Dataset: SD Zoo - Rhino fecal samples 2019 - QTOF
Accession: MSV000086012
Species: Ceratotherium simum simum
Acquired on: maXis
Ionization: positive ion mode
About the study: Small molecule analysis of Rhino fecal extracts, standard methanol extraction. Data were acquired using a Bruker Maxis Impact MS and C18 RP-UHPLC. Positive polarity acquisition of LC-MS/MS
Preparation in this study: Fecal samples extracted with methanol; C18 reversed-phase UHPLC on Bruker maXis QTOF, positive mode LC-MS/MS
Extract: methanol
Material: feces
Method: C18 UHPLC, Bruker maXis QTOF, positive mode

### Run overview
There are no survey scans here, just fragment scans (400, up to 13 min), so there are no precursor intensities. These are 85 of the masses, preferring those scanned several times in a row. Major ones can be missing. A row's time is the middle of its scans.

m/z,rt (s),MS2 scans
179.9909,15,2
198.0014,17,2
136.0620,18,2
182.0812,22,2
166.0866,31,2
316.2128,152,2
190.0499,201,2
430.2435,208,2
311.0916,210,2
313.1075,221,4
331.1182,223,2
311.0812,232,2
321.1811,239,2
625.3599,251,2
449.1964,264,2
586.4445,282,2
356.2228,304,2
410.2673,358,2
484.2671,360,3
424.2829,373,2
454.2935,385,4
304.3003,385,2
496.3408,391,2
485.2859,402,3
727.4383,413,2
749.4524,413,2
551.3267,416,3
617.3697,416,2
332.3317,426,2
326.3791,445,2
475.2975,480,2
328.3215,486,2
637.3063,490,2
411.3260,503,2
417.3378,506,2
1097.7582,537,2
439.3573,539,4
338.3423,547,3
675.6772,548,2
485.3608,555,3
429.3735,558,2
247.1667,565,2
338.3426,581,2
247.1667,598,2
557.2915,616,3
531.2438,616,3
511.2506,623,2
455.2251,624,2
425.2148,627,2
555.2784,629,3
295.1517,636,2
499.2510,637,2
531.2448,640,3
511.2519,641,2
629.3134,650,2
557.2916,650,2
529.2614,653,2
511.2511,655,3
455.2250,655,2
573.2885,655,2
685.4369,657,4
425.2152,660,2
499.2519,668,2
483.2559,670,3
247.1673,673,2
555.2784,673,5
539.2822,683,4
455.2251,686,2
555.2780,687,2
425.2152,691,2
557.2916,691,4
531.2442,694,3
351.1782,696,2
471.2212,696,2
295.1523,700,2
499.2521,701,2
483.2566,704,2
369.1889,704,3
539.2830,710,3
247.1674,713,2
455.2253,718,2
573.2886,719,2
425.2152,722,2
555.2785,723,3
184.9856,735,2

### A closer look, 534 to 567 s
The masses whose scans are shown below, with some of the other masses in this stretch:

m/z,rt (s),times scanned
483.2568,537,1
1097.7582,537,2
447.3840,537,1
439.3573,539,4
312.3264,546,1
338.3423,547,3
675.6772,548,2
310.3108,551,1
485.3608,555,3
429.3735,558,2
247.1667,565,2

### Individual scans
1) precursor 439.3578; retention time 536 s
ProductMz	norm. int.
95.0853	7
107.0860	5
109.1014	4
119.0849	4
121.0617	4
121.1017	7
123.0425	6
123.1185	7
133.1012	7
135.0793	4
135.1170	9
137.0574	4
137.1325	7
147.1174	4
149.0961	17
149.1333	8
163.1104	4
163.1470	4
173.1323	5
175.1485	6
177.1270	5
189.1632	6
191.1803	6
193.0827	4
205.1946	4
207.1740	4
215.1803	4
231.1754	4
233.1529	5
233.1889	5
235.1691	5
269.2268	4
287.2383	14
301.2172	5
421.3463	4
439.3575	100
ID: Likely formula C30H46O2 ([M+H]+, ion C30H47O2+).
Candidates for C30H46O2 [M+H]+, with the chance of each: CC1CCC2(C)CCC3(C)C(=CC(=O)C4C5(C)CCC(=O)C(C)(C)C5CCC43C)C2C1C (0.19); Olean-12-ene-3,11-dione, CC1(C)CCC2(C)CCC3(C)C(=CC(=O)C4C5(C)CCC(=O)C(C)(C)C5CCC43C)C2C1 (0.18); CC1(CO)CCC2(C)CCC3(C)C(=CC(=O)C4C5(C)CC=CC(C)(C)C5CCC43C)C2C1 (0.08); other (0.55)
Annotated peaks: 95.0853 C7H11+; 107.0860 C8H11+; 109.1014 C8H13+; 119.0849 C9H11+; 121.1017 C9H13+; 133.1012 C10H13+; 135.1170 C10H15+; 137.1325 C10H17+; 147.1174 C11H15+; 149.0961 C10H13O+; 149.1333 C11H17+; 173.1323 C13H17+; 175.1485 C13H19+; 177.1270 C12H17O+; 191.1803 C14H23+; 205.1946 C15H25+; 207.1740 C14H23O+; 215.1803 C16H23+; 231.1754 C16H23O+; 235.1691 C15H23O2+; 269.2268 C20H29+; 287.2383 C20H31O+; 301.2172 C20H29O2+; 421.3463 C30H45O+; 439.3575 precursor

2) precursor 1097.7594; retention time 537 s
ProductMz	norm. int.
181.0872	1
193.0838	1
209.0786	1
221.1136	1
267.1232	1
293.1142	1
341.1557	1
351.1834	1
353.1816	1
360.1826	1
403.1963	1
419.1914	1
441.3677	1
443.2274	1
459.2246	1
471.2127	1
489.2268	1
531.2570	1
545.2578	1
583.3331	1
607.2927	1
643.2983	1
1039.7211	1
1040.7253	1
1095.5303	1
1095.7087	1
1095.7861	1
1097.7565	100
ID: [M+Na]+ of C57H102N8O11; a weak lead is CCC(C)CC(C)CC(C)CC1NC(=O)C(C(C)C)N(C)C(=O)C(C(C)CC)OC(=O)C(C(C)(C)O)N(C)C(=O)C(CC(C)C)NC(=O)C(C(C)C)N(C)C(=O)C(C(C)CC)NC(=O)C2CCCN2C(=O)CN(C)C1=O or something close to it. Class: Peptidomimetics. This ion alone may not settle the call.
Annotated peaks: 607.2927 C25H42N7NaO9+•; 643.2983 C30H44N4NaO10+; 1040.7253 C56H99N5NaO11+; 1097.7565 precursor

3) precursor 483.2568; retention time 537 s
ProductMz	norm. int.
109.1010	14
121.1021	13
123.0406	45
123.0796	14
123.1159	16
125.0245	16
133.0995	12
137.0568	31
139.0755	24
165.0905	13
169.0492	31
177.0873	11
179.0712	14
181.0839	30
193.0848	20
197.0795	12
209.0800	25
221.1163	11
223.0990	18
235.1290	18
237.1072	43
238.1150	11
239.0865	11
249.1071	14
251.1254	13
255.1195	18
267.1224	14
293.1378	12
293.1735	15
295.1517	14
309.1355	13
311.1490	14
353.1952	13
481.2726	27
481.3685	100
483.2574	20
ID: Fragments with one fitting formula: 121.1021 C9H13+, 109.1010 C8H13+. Formula: undetermined. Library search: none.

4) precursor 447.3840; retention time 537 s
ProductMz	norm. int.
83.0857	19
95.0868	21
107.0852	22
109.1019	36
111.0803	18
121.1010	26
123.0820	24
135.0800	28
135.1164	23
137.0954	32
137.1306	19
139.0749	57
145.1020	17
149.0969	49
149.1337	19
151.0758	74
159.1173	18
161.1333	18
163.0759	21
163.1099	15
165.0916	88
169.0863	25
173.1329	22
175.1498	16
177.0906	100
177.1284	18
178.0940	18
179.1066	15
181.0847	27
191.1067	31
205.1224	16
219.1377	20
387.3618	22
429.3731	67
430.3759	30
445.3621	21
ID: Ion formula C29H51O3+; adduct and structure open. Class: Prenol lipids.
Annotated peaks: 83.0857 C6H11+; 95.0868 C7H11+; 107.0852 C8H11+; 109.1019 C8H13+; 111.0803 C7H11O+; 121.1010 C9H13+; 135.0800 C9H11O+; 135.1164 C10H15+; 139.0749 C8H11O2+; 145.1020 C11H13+; 149.0969 C10H13O+; 149.1337 C11H17+; 151.0758 C9H11O2+; 159.1173 C12H15+; 161.1333 C12H17+; 163.0759 C10H11O2+; 165.0916 C10H13O2+; 169.0863 C9H13O3+; 173.1329 C13H17+; 177.0906 C11H13O2+; 177.1284 C12H17O+; 179.1066 C11H15O2+; 191.1067 C12H15O2+; 205.1224 C13H17O2+; 219.1377 C14H19O2+; 387.3618 C27H47O+; 429.3731 C29H49O2+

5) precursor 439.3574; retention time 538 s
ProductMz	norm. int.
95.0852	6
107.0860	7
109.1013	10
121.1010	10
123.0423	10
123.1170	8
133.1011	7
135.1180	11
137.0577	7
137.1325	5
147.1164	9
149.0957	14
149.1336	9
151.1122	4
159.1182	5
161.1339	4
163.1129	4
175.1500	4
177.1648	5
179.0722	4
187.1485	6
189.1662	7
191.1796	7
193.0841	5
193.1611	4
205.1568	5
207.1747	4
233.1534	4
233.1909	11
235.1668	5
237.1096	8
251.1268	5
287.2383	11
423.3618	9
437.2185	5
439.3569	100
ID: Likely formula C30H46O2 ([M+H]+, ion C30H47O2+). Class: Prenol lipids.
Candidates for C30H46O2 [M+H]+, with the chance of each: Olean-12-ene-3,11-dione, CC1(C)CCC2(C)CCC3(C)C(=CC(=O)C4C5(C)CCC(=O)C(C)(C)C5CCC43C)C2C1 (0.06); CC1CCC2(C)CCC3(C)C(=CC(=O)C4C5(C)CCC(=O)C(C)(C)C5CCC43C)C2C1C (0.06); other (0.88)
Annotated peaks: 95.0852 C7H11+; 107.0860 C8H11+; 109.1013 C8H13+; 121.1010 C9H13+; 123.1170 C9H15+; 133.1011 C10H13+; 135.1180 C10H15+; 137.1325 C10H17+; 147.1164 C11H15+; 149.0957 C10H13O+; 149.1336 C11H17+; 151.1122 C10H15O+; 159.1182 C12H15+; 163.1129 C11H15O+; 177.1648 C13H21+; 187.1485 C14H19+; 191.1796 C14H23+; 207.1747 C14H23O+; 233.1534 C15H21O2+; 233.1909 C16H25O+; 287.2383 C20H31O+; 439.3569 precursor

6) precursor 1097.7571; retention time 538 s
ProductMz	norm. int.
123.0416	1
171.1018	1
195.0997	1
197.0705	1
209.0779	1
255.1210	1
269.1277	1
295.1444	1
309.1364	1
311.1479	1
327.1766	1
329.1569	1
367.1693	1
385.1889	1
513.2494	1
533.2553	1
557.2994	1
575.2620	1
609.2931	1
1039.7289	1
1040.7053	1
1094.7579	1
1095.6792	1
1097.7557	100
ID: [M+Na]+ of C57H102N8O11; a weak lead is CCC(C)CC(C)CC(C)CC1NC(=O)C(C(C)C)N(C)C(=O)C(C(C)CC)OC(=O)C(C(C)(C)O)N(C)C(=O)C(CC(C)C)NC(=O)C(C(C)C)N(C)C(=O)C(C(C)CC)NC(=O)C2CCCN2C(=O)CN(C)C1=O or something close to it. This ion alone may not settle the call.
Annotated peaks: 171.1018 C9H15O3+; 609.2931 C30H42N4NaO8+; 1040.7053 C54H95N7NaO11+; 1097.7557 precursor

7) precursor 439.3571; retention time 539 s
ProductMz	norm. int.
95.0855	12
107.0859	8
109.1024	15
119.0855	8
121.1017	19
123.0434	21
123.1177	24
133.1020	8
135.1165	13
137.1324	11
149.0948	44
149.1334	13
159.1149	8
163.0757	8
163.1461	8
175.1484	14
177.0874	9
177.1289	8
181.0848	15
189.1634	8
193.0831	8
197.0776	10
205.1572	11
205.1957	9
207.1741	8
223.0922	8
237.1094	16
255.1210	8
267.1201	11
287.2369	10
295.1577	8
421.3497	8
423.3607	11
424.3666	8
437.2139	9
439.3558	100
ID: Likely formula C30H46O2 ([M+H]+, ion C30H47O2+).

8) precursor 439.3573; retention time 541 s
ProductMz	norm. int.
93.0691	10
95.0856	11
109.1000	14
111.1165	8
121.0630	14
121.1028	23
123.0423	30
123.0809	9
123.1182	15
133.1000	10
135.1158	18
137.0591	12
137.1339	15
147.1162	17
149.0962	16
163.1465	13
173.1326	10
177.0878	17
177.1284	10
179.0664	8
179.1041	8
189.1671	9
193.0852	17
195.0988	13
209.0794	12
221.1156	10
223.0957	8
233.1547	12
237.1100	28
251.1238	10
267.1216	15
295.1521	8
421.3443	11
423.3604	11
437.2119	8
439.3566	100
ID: Ion formula C30H47O2+; adduct and structure open. A better scan would help confirm this.

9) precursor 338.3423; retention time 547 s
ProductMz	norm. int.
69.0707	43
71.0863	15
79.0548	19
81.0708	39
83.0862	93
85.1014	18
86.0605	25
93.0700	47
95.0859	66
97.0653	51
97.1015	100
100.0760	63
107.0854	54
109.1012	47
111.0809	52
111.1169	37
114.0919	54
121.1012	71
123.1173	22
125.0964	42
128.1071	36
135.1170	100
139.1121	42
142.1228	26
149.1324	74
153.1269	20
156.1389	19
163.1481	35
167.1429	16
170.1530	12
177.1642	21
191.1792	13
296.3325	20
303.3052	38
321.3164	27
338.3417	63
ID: Ion formula C22H44NO+; adduct and structure open. Class: Fatty Acyls.
Annotated peaks: 69.0707 C5H9+; 71.0863 C5H11+; 79.0548 C6H7+; 81.0708 C6H9+; 83.0862 C6H11+; 85.1014 C6H13+; 86.0605 C4H8NO+; 93.0700 C7H9+; 95.0859 C7H11+; 97.0653 C6H9O+; 97.1015 C7H13+; 100.0760 C5H10NO+; 107.0854 C8H11+; 109.1012 C8H13+; 111.0809 C7H11O+; 111.1169 C8H15+; 114.0919 C6H12NO+; 121.1012 C9H13+; 123.1173 C9H15+; 125.0964 C8H13O+; 128.1071 C7H14NO+; 135.1170 C10H15+; 139.1121 C9H15O+; 142.1228 C8H16NO+; 149.1324 C11H17+; 153.1269 C10H17O+; 156.1389 C9H18NO+; 163.1481 C12H19+; 167.1429 C11H19O+; 177.1642 C13H21+; 296.3325 C20H42N+; 303.3052 C22H39+; 321.3164 C22H41O+; 338.3417 precursor

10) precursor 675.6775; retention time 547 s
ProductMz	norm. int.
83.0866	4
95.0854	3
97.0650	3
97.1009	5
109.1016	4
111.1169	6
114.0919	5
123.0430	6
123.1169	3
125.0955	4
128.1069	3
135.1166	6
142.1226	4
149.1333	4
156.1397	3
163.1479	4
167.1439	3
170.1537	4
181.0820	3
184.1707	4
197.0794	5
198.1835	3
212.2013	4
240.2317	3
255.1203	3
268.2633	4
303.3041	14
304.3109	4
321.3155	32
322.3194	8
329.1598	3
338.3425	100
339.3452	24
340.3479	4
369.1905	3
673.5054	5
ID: Ion formula C44H87N2O2+; adduct and structure open. Class: Fatty Acyls.
Annotated peaks: 83.0866 C6H11+; 97.1009 C7H13+; 111.1169 C8H15+; 114.0919 C6H12NO+; 135.1166 C10H15+; 163.1479 C12H19+; 184.1707 C11H22NO+; 212.2013 C13H26NO+; 303.3041 C22H39+; 321.3155 C22H41O+; 338.3425 C22H44NO+

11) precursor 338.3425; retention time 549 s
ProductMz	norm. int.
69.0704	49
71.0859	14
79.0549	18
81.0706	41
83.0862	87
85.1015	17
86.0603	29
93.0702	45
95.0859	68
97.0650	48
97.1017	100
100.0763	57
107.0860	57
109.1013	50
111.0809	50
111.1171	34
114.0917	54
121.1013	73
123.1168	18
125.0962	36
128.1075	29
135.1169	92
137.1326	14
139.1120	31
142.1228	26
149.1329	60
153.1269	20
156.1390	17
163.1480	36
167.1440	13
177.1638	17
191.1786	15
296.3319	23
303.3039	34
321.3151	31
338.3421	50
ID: Ion formula C22H44NO+; adduct and structure open. Class: Fatty Acyls.
Annotated peaks: 69.0704 C5H9+; 71.0859 C5H11+; 79.0549 C6H7+; 81.0706 C6H9+; 83.0862 C6H11+; 85.1015 C6H13+; 86.0603 C4H8NO+; 93.0702 C7H9+; 95.0859 C7H11+; 97.0650 C6H9O+; 97.1017 C7H13+; 100.0763 C5H10NO+; 107.0860 C8H11+; 109.1013 C8H13+; 111.0809 C7H11O+; 111.1171 C8H15+; 114.0917 C6H12NO+; 121.1013 C9H13+; 123.1168 C9H15+; 125.0962 C8H13O+; 128.1075 C7H14NO+; 135.1169 C10H15+; 137.1326 C10H17+; 139.1120 C9H15O+; 142.1228 C8H16NO+; 149.1329 C11H17+; 153.1269 C10H17O+; 156.1390 C9H18NO+; 163.1480 C12H19+; 167.1440 C11H19O+; 177.1638 C13H21+; 296.3319 C20H42N+; 303.3039 C22H39+; 321.3151 C22H41O+; 338.3421 precursor

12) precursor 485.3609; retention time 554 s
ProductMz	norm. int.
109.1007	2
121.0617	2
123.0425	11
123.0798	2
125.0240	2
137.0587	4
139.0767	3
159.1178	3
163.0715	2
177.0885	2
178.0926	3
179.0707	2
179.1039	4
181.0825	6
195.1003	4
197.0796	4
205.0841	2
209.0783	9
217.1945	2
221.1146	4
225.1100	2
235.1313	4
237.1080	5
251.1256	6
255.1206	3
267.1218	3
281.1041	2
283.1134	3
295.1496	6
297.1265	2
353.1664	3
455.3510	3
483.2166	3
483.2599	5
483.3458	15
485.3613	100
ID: Tentative composition C29H50NaO4+.

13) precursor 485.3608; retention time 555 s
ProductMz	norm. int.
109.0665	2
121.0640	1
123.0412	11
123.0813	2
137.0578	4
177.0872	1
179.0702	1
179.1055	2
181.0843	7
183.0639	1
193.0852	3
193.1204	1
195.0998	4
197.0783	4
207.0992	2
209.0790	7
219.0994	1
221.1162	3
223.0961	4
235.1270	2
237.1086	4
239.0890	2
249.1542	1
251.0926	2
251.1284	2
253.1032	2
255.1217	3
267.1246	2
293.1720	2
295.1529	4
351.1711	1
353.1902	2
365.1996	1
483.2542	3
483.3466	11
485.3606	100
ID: Ion formula C29H50NaO4+; adduct and structure open. This ion alone may not settle the call.
Annotated peaks: 123.0813 C8H11O+; 179.1055 C9H16NaO2+; 193.1204 C10H18NaO2+; 207.0992 C10H16NaO3+; 219.0994 C11H16NaO3+; 221.1162 C11H18NaO3+; 223.0961 C12H15O4+; 251.1284 C14H19O4+; 293.1720 C15H26NaO4+; 485.3606 precursor

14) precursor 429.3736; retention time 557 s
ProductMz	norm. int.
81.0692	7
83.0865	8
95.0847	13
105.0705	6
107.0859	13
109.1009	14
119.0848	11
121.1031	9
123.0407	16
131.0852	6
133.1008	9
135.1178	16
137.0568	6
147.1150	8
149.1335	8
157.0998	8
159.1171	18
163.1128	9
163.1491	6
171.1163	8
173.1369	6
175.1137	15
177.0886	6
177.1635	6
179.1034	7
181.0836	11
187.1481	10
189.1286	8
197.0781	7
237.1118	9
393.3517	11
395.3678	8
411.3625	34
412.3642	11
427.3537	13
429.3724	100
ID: Ion formula C29H49O2+; adduct and structure open.
Annotated peaks: 81.0692 C6H9+; 83.0865 C6H11+; 105.0705 C8H9+; 107.0859 C8H11+; 109.1009 C8H13+; 119.0848 C9H11+; 131.0852 C10H11+; 133.1008 C10H13+; 135.1178 C10H15+; 149.1335 C11H17+; 159.1171 C12H15+; 163.1128 C11H15O+; 163.1491 C12H19+; 171.1163 C13H15+; 177.1635 C13H21+; 187.1481 C14H19+; 189.1286 C13H17O+; 393.3517 C29H45+; 411.3625 C29H47O+; 429.3724 precursor

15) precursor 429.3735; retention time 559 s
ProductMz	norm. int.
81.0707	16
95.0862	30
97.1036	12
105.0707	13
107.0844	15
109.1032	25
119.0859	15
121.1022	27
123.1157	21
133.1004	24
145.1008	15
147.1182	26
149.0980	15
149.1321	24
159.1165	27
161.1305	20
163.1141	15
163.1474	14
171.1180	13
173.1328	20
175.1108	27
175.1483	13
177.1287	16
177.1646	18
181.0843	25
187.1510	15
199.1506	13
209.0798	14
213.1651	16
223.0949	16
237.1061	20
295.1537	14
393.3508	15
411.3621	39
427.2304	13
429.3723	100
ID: Ion formula C29H49O2+; adduct and structure open.

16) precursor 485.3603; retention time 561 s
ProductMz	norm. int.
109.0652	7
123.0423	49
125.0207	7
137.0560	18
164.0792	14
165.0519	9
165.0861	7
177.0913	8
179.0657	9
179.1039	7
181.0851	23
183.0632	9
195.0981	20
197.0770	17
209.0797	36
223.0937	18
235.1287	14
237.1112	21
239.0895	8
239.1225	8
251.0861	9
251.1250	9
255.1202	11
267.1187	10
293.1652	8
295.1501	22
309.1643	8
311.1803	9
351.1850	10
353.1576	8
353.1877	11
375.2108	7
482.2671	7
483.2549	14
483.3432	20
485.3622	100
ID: Tentative composition C29H50NaO4+. This ion alone may not settle the call.

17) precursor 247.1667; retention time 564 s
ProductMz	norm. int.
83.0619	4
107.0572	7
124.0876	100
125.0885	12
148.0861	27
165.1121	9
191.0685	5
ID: Tentative composition C12H19N6+. This spectrum alone may not be enough to confirm it.
Annotated peaks: 124.0876 C6H10N3+

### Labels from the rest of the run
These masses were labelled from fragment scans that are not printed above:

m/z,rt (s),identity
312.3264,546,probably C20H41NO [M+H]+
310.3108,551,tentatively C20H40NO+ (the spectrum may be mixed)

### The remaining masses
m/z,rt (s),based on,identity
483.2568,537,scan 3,no label
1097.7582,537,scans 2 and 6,"tentatively CCC(C)CC(C)CC(C)CC1NC(=O)C(C(C)C)N(C)C(=O)C(C(C)CC)OC(=O)C(C(C)(C)O)N(C)C(=O)C(CC(C)C)NC(=O)C(C(C)C)N(C)C(=O)C(C(C)CC)NC(=O)C2CCCN2C(=O)CN(C)C1=O or an isomer, C57H102N8O11 [M+Na]+"
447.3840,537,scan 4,C29H51O3+
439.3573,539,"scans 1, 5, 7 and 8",probably C30H46O2 [M+H]+
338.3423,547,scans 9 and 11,C22H44NO+
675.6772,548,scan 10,C44H87N2O2+
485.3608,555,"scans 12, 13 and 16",tentatively C29H50NaO4+
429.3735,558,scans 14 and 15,C29H49O2+
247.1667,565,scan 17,tentatively C12H19N6+